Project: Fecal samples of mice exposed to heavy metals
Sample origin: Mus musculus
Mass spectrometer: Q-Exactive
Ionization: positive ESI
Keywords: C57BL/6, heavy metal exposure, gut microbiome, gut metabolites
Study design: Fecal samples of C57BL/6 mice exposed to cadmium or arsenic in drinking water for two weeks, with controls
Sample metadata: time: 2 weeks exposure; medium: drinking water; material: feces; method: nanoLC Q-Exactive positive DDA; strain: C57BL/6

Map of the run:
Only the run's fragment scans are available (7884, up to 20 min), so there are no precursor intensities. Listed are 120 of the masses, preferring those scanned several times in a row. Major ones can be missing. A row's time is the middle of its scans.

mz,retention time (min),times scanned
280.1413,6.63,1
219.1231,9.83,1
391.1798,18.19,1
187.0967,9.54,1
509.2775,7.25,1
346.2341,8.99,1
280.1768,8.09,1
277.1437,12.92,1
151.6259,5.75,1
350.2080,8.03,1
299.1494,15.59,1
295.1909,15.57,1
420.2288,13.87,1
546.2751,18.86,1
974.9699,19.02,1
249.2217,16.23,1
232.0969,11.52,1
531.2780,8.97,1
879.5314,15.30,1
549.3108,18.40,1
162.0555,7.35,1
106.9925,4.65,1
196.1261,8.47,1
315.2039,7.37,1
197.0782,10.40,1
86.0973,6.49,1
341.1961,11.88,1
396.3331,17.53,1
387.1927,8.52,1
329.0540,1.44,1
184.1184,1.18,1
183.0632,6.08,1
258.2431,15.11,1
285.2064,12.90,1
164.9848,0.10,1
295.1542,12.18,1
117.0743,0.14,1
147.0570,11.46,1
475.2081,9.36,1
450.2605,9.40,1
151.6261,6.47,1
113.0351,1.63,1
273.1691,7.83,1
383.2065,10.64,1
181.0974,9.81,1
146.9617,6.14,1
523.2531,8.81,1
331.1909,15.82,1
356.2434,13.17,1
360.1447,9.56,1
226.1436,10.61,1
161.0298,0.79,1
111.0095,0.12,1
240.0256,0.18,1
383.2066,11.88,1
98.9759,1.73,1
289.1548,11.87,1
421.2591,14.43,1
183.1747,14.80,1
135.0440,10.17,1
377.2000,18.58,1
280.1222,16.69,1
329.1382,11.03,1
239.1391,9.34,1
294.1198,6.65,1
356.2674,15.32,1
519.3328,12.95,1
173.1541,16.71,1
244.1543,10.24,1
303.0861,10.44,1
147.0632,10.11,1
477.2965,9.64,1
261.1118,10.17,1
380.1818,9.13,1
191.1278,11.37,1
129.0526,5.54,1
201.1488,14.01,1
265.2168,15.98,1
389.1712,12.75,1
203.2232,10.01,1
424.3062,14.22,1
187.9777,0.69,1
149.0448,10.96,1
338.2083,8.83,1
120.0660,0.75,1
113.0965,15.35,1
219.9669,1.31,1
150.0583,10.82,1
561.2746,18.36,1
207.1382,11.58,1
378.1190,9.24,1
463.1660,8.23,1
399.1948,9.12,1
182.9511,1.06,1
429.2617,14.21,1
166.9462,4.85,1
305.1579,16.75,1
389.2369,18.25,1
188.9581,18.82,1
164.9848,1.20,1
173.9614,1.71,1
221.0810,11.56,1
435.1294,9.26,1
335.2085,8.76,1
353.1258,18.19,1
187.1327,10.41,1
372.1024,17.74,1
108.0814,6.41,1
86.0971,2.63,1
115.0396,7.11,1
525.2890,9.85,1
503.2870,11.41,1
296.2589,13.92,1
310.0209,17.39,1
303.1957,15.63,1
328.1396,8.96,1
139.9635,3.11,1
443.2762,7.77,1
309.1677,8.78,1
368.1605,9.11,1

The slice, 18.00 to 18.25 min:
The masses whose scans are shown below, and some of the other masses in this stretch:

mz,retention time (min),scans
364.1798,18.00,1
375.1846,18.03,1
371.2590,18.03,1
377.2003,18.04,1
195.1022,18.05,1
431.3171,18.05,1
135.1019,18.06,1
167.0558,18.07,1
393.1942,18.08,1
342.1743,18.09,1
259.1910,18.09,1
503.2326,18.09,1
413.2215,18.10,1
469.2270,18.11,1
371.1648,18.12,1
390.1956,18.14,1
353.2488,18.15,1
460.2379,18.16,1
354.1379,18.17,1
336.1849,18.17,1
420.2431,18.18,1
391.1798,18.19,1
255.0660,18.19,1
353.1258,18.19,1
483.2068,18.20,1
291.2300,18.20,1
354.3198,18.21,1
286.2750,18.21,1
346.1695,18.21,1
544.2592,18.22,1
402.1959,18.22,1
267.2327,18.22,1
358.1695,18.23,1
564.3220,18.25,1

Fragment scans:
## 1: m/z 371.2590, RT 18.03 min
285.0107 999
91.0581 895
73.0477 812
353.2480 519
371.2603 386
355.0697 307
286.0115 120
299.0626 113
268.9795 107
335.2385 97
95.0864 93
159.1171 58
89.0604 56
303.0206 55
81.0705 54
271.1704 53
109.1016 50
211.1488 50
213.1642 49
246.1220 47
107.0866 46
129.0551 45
Composition C24H35O3+; not identified further. A better scan would help confirm this. Some main peaks are unassigned, so the spectrum may be mixed.

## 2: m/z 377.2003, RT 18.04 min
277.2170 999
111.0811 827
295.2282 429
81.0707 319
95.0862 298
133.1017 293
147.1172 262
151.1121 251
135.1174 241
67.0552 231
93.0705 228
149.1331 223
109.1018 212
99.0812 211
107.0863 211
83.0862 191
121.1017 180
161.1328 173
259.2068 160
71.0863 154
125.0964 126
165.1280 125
Ion formula probably C18H33O6S+. Another ion of the same compound would help confirm this. Confidence 0.72.
Annotated peaks: 295.2282 = C18H31O3+ (loss of H2O3S) | 277.2170 = C18H29O2+ | 165.1280 = C11H17O+ | 161.1328 = C12H17+ | 151.1121 = C10H15O+ | 149.1331 = C11H17+ | 147.1172 = C11H15+ | 135.1174 = C10H15+ | 133.1017 = C10H13+ | 125.0964 = C8H13O+ | 121.1017 = C9H13+ | 111.0811 = C7H11O+ | 109.1018 = C8H13+ | 107.0863 = C8H11+ | 99.0812 = C6H11O+ | 95.0862 = C7H11+ | 93.0705 = C7H9+ | 83.0862 = C6H11+ | 81.0707 = C6H9+ | 71.0863 = C5H11+ | 67.0552 = C5H7+

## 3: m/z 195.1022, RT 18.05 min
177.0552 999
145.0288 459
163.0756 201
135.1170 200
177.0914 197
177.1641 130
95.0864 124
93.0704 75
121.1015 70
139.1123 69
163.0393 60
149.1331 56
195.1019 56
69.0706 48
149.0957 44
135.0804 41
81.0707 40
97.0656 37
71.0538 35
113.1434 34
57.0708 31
Likely calcium adduct ion: CaC5H19N2O3+. Confidence 0.53.

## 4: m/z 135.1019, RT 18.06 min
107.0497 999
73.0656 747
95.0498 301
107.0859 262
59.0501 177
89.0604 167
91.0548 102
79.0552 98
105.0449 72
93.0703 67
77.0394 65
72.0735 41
Composition C6H15O3+; not identified further.

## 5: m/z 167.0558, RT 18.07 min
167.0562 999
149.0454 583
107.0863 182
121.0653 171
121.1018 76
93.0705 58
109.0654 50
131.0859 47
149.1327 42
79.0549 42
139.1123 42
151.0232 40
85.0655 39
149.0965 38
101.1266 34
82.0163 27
Likely siloxane background ion. Confidence 0.95.

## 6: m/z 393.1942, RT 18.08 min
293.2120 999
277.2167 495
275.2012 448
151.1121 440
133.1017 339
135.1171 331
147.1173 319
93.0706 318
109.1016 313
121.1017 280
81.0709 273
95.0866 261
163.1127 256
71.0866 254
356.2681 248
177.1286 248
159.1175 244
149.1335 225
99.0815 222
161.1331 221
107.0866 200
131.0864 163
Fragments with one fitting formula: 163.1127 C11H15O+, 161.1331 C12H17+, 159.1175 C12H15+, 149.1335 C11H17+, 147.1173 C11H15+, 135.1171 C10H15+, 133.1017 C10H13+, 131.0864 C10H11+, 121.1017 C9H13+, 109.1016 C8H13+, 107.0866 C8H11+, 99.0815 C6H11O+, 95.0866 C7H11+, 93.0706 C7H9+, 81.0709 C6H9+, 71.0866 C5H11+.

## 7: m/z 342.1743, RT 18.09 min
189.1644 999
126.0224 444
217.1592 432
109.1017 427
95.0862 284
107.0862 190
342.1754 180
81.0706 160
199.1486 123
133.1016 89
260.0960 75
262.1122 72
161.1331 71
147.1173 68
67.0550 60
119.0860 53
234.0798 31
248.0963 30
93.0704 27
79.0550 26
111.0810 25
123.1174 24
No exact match. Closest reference: Valerenic acid, CC(=CC1CCC(C)C2CCC(C)=C12)C(=O)O ([M+H]+ 235.1693), shifted by +107.0041 (+C2H5NO2S). So [M+H]+ of C17H27NO4S. The link is tentative.
Annotated peaks: 342.1754 = precursor | 260.0960 = C11H18NO4S+ (loss of C6H10) | 217.1592 = C15H21O+ | 199.1486 = C15H19+ | 189.1644 = C14H21+ | 161.1331 = C12H17+ | 147.1173 = C11H15+ | 133.1016 = C10H13+ | 123.1174 = C9H15+ | 119.0860 = C9H11+ | 111.0810 = C7H11O+ | 109.1017 = C8H13+ | 107.0862 = C8H11+ | 95.0862 = C7H11+ | 93.0704 = C7H9+ | 81.0706 = C6H9+ | 67.0550 = C5H7+

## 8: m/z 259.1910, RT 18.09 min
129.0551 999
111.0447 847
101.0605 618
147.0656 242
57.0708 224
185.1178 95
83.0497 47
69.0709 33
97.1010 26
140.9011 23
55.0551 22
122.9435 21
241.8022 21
Likely Mono(2-ethylhexyl) adipate, CCCCC(CC)COC(=O)CCCCC(=O)O or a close isomer (C14H26O4, [M+H]+). Confidence 0.82. Class: Fatty Acyls.
Structure candidates for C14H26O4 [M+H]+, most likely first: 40% Mono(2-ethylhexyl) adipate, CCCCC(CC)COC(=O)CCCCC(=O)O | 4% Diisobutyl adipate, CC(C)COC(=O)CCCCC(=O)OCC(C)C | 56% not listed
Annotated peaks: 185.1178 = C10H17O3+ (loss of C4H10O) | 147.0656 = C6H11O4+ | 129.0551 = C6H9O3+ | 111.0447 = C6H7O2+ | 101.0605 = C5H9O2+ | 83.0497 = C5H7O+ | 57.0708 = C4H9+

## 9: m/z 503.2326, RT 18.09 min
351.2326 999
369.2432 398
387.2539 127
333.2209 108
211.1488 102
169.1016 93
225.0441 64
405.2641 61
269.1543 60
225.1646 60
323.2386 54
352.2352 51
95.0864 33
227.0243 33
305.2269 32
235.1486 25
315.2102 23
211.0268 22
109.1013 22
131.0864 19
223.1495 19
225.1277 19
Formula candidates: C24H41O7P2+ 0.72. The first would be C24H40O7P2 as [M+H]+. Assuming C24H41O7P2+: assigned ions: 387.2539 C24H35O4+, 333.2209 C17H34O4P+, 323.2386 C23H31O+, 269.1543 C18H21O2+, 225.1646 C17H21+, 225.0441 C7H15O4P2+, 211.1488 C16H19+, 169.1016 C13H13+.

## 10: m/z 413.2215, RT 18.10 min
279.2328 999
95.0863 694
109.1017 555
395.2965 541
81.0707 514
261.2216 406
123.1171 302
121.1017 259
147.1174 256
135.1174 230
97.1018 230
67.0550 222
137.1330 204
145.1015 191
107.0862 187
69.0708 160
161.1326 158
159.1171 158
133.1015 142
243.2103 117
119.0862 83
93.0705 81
Fragments with one fitting formula: 161.1326 C12H17+, 159.1171 C12H15+, 147.1174 C11H15+, 145.1015 C11H13+, 137.1330 C10H17+, 135.1174 C10H15+, 133.1015 C10H13+, 123.1171 C9H15+, 121.1017 C9H13+, 119.0862 C9H11+, 109.1017 C8H13+, 107.0862 C8H11+, 97.1018 C7H13+, 95.0863 C7H11+, 93.0705 C7H9+, 81.0707 C6H9+, 69.0708 C5H9+, 67.0550 C5H7+.

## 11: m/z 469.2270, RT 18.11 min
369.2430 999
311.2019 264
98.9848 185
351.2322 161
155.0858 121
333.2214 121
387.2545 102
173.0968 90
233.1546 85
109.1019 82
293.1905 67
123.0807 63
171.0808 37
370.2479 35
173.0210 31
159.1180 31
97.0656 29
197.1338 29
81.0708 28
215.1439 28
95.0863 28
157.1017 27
Fragments with one fitting formula: 155.0858 C12H11+, 109.1019 C8H13+.

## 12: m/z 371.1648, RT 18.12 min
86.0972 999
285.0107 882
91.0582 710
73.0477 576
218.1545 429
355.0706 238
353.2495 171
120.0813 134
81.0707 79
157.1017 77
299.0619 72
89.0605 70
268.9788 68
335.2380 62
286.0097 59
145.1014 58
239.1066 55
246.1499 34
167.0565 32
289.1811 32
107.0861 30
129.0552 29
Likely iron adduct ion: FeC16H31N2O4+. Confidence 0.86.

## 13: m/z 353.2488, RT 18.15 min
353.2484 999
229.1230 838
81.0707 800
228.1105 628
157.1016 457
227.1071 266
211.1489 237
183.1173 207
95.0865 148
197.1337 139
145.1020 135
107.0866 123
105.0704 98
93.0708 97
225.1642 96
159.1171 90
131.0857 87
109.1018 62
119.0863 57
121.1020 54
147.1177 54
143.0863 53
Likely formula C24H36O4 ([M+H-2H2O]+, ion C24H33O2+). Confidence 0.85. Class: Steroids and steroid derivatives.
Annotated peaks: 353.2484 = precursor | 229.1230 = C15H17O2+ | 227.1071 = C15H15O2+ | 225.1642 = C17H21+ | 211.1489 = C16H19+ | 197.1337 = C15H17+ | 183.1173 = C14H15+ | 159.1171 = C12H15+ | 157.1016 = C12H13+ | 147.1177 = C11H15+ | 145.1020 = C11H13+ | 143.0863 = C11H11+ | 131.0857 = C10H11+ | 121.1020 = C9H13+ | 119.0863 = C9H11+ | 109.1018 = C8H13+ | 107.0866 = C8H11+ | 105.0704 = C8H9+ | 95.0865 = C7H11+ | 93.0708 = C7H9+ | 81.0707 = C6H9+

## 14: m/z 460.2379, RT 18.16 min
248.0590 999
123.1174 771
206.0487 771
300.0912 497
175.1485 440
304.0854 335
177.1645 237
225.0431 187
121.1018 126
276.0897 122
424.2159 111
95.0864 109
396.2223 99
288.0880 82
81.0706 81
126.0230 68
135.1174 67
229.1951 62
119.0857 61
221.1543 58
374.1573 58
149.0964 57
Formula candidates: C22H38NO7S+ 0.41. Fragments with one fitting formula: 135.1174 C10H15+, 123.1174 C9H15+, 121.1018 C9H13+, 119.0857 C9H11+, 95.0864 C7H11+, 81.0706 C6H9+.

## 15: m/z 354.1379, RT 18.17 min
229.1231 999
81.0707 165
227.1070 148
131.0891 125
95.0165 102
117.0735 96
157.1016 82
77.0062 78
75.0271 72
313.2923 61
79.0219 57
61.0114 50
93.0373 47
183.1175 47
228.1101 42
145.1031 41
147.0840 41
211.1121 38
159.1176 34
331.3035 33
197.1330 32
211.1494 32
Formula candidates: C17H24NO5S+ 0.80. The first would be C17H23NO5S as [M+H]+. Assuming C17H24NO5S+: assigned product ions: 229.1231 C15H17O2+, 227.1070 C15H15O2+, 183.1175 C14H15+, 157.1016 C12H13+, 147.0840 C7H15OS+, 131.0891 C7H15S+, 117.0735 C6H13S+, 95.0165 C2H7O2S+, 93.0373 C3H9OS+, 81.0707 C6H9+, 79.0219 C2H7OS+, 77.0062 C2H5OS+, 75.0271 C3H7S+, 61.0114 C2H5S+.

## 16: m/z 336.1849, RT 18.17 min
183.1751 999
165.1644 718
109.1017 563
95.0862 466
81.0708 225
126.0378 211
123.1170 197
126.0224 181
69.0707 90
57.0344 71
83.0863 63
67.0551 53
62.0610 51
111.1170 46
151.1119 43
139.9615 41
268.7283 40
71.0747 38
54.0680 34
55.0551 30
Ion formula probably C15H30NO5S+. Confidence 0.74.
Annotated peaks: 183.1751 = C12H23O+ | 165.1644 = C12H21+ | 151.1119 = C10H15O+ | 126.0378 = C6H8NS+ | 126.0224 = C2H8NO3S+ | 123.1170 = C9H15+ | 111.1170 = C8H15+ | 109.1017 = C8H13+ | 95.0862 = C7H11+ | 83.0863 = C6H11+ | 81.0708 = C6H9+ | 69.0707 = C5H9+ | 67.0551 = C5H7+ | 62.0610 = C2H8NO+ | 57.0344 = C3H5O+

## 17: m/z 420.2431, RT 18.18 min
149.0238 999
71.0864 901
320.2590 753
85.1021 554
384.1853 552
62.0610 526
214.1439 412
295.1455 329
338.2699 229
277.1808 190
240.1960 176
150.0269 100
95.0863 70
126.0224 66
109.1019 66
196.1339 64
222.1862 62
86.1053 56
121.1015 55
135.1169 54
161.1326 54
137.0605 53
Formula candidates: C20H38NO6S+ 0.27. Fragments with one fitting formula: 161.1326 C12H17+, 135.1169 C10H15+, 121.1015 C9H13+, 109.1019 C8H13+, 95.0863 C7H11+, 85.1021 C6H13+, 71.0864 C5H11+, 62.0610 C2H8NO+.

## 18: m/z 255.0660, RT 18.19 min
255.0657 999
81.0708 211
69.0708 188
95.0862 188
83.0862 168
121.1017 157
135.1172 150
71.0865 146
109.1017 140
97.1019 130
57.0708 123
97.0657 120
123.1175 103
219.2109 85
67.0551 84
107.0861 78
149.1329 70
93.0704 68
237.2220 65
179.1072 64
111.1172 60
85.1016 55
Fragments with one fitting formula: 97.0657 C6H9O+, 71.0865 C5H11+, 69.0708 C5H9+, 67.0551 C5H7+, 57.0708 C4H9+.

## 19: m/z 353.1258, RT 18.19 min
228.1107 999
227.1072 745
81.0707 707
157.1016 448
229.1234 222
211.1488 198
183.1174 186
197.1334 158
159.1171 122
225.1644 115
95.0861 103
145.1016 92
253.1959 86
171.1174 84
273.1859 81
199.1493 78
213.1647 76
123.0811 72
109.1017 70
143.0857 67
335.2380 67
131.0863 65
Fragments with one fitting formula: 171.1174 C13H15+, 159.1171 C12H15+, 157.1016 C12H13+, 145.1016 C11H13+, 143.0857 C11H11+, 131.0863 C10H11+, 123.0811 C8H11O+, 109.1017 C8H13+, 95.0861 C7H11+, 81.0707 C6H9+.

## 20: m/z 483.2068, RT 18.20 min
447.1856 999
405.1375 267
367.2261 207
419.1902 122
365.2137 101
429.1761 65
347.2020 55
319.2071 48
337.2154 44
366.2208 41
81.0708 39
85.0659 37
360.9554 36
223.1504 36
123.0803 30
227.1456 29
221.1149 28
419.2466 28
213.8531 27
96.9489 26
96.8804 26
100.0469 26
Losses from the precursor: 2 H2O to 447.1856, CH2O2 + H2O to 419.1902.

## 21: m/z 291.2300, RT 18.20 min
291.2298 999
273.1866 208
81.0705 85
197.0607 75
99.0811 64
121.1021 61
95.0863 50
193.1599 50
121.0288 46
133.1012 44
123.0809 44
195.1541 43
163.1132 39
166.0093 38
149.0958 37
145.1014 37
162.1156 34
Composition C17H32NaO2+; not identified further. Another ion of the same compound would help confirm this.

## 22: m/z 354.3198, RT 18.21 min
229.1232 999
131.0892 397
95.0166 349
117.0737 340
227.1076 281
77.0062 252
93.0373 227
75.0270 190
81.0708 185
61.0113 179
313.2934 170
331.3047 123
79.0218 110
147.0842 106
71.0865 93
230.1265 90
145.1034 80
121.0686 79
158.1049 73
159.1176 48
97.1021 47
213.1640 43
Fragments with one fitting formula: 81.0708 C6H9+, 71.0865 C5H11+.

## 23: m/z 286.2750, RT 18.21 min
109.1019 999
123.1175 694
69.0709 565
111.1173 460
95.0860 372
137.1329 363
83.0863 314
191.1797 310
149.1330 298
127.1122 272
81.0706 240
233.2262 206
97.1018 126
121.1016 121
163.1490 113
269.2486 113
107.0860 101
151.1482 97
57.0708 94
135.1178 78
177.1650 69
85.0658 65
Likely formula C17H32O2 ([M+NH4]+, ion C17H36NO2+). Confidence 0.96.
Annotated peaks: 269.2486 = C17H33O2+ (loss of NH3) | 233.2262 = C17H29+ (loss of 2 H2O + NH3) | 191.1797 = C14H23+ | 151.1482 = C11H19+ | 149.1330 = C11H17+ | 137.1329 = C10H17+ | 135.1178 = C10H15+ | 127.1122 = C8H15O+ | 123.1175 = C9H15+ | 121.1016 = C9H13+ | 111.1173 = C8H15+ | 109.1019 = C8H13+ | 107.0860 = C8H11+ | 97.1018 = C7H13+ | 95.0860 = C7H11+ | 85.0658 = C5H9O+ | 83.0863 = C6H11+ | 81.0706 = C6H9+ | 69.0709 = C5H9+ | 57.0708 = C4H9+

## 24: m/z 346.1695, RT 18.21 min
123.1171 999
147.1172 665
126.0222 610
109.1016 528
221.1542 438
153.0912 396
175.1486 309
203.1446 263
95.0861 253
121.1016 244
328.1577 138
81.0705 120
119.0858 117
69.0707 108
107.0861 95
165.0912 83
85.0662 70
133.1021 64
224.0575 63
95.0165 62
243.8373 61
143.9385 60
Likely formula C16H27NO5S ([M+H]+, ion C16H28NO5S+). Confidence 0.84.
Annotated peaks: 328.1577 = C16H26NO4S+ (loss of H2O) | 221.1542 = C14H21O2+ | 203.1446 = C14H19O+ | 175.1486 = C13H19+ | 165.0912 = C10H13O2+ | 153.0912 = C9H13O2+ | 147.1172 = C11H15+ | 133.1021 = C10H13+ | 126.0222 = C2H8NO3S+ | 123.1171 = C9H15+ | 121.1016 = C9H13+ | 119.0858 = C9H11+ | 109.1016 = C8H13+ | 107.0861 = C8H11+ | 95.0861 = C7H11+ | 95.0165 = C2H7O2S+ | 85.0662 = C5H9O+ | 81.0705 = C6H9+ | 69.0707 = C5H9+

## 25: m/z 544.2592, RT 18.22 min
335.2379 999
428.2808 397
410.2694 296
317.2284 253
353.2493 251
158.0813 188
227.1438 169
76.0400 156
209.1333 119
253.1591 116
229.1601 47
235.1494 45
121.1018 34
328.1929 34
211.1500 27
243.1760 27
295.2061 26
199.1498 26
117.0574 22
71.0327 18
Likely formula C26H41NO9S ([M+H]+, ion C26H42NO9S+). Confidence 0.87. Class: Steroids and steroid derivatives.
Structure candidates for C26H41NO9S [M+H]+, most likely first: 9% CC(CCC(=O)NCC(=O)O)C1CCC2C3C(=O)CC4CC(OS(=O)(=O)O)CCC4(C)C3CC(O)C12C (in silico) | 3% CC(CCC(=O)NCC(=O)O)C1CCC2C3C(=O)CC4CC(O)CCC4(C)C3CC(OS(=O)(=O)O)C12C (in silico) | 88% not listed
Annotated peaks: 428.2808 = C23H40O7+• | 353.2493 = C24H33O2+ | 335.2379 = C24H31O+ | 317.2284 = C24H29+ | 253.1591 = C18H21O+ | 235.1494 = C18H19+ | 229.1601 = C16H21O+ | 227.1438 = C16H19O+ | 209.1333 = C16H17+ | 158.0813 = C7H12NO3+ | 76.0400 = C2H6NO2+

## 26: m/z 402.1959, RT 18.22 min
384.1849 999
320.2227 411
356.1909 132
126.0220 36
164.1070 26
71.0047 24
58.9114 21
Formula candidates: C19H32NO6S+ 0.77. The first would be C19H31NO6S as [M+H]+. Assuming C19H32NO6S+: assigned ions: 384.1849 C19H30NO5S+, 356.1909 C18H30NO4S+, 320.2227 C19H30NO3+. Losses from the precursor: CH2O2 to 356.1909.

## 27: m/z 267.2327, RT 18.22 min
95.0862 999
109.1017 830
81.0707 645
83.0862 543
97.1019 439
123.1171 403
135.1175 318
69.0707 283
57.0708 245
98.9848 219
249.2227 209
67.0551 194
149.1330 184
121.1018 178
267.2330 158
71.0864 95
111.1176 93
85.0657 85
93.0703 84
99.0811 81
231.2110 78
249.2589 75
Composition C17H31O2+; not identified further. Confidence 0.98.
Annotated peaks: 267.2330 = precursor | 249.2227 = C17H29O+ (loss of H2O) | 231.2110 = C17H27+ (loss of 2 H2O) | 149.1330 = C11H17+ | 135.1175 = C10H15+ | 123.1171 = C9H15+ | 121.1018 = C9H13+ | 111.1176 = C8H15+ | 109.1017 = C8H13+ | 99.0811 = C6H11O+ | 97.1019 = C7H13+ | 95.0862 = C7H11+ | 93.0703 = C7H9+ | 85.0657 = C5H9O+ | 83.0862 = C6H11+ | 81.0707 = C6H9+ | 71.0864 = C5H11+ | 69.0707 = C5H9+ | 67.0551 = C5H7+ | 57.0708 = C4H9+

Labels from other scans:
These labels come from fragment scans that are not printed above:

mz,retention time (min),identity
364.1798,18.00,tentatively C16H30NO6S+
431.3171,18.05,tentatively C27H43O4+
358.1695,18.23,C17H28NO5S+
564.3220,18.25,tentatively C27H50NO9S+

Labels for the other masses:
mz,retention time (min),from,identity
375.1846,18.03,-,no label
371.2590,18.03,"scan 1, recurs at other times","probably C24H35O3+ (the spectrum may be mixed) (perhaps background, or a peak's tail)"
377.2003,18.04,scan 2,tentatively C18H33O6S+
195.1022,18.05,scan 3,probably a calcium adduct ion
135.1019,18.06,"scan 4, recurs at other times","probably C6H15O3+ (perhaps background, or a peak's tail)"
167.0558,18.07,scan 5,probably a siloxane background ion
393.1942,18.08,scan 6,no label
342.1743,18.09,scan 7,probably C17H27NO4S [M+H]+
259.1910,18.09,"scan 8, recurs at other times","likely Mono(2-ethylhexyl) adipate or an isomer, C14H26O4 [M+H]+, usually a lab contaminant (perhaps background, or a peak's tail)"
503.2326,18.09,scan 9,no label
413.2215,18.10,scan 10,no label
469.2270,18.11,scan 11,no label
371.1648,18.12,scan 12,probably an iron adduct ion
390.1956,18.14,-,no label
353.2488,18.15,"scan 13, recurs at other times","probably C24H36O4 [M+H-2H2O]+ (perhaps background, or a peak's tail)"
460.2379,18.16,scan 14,no label
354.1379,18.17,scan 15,no label
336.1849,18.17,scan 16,tentatively C15H30NO5S+
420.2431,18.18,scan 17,no label
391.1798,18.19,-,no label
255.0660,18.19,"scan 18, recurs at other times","no label (perhaps background, or a peak's tail)"
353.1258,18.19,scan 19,no label
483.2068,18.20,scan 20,no label
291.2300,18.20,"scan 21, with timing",probably [M+Na]+ of the molecule that gives 286.2750 (C17H32O2)
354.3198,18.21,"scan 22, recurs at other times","no label (perhaps background, or a peak's tail)"
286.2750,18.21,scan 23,probably C17H32O2 [M+NH4]+
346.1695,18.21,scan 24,probably C16H27NO5S [M+H]+
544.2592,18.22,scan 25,probably C26H41NO9S [M+H]+
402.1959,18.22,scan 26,no label
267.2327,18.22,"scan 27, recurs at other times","C17H31O2+ (perhaps background, or a peak's tail)"

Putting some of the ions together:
- At 18.21 min, 2 masses probably come from one molecule, C17H32O2: 286.2750 [M+NH4]+ and 291.2300 [M+Na]+.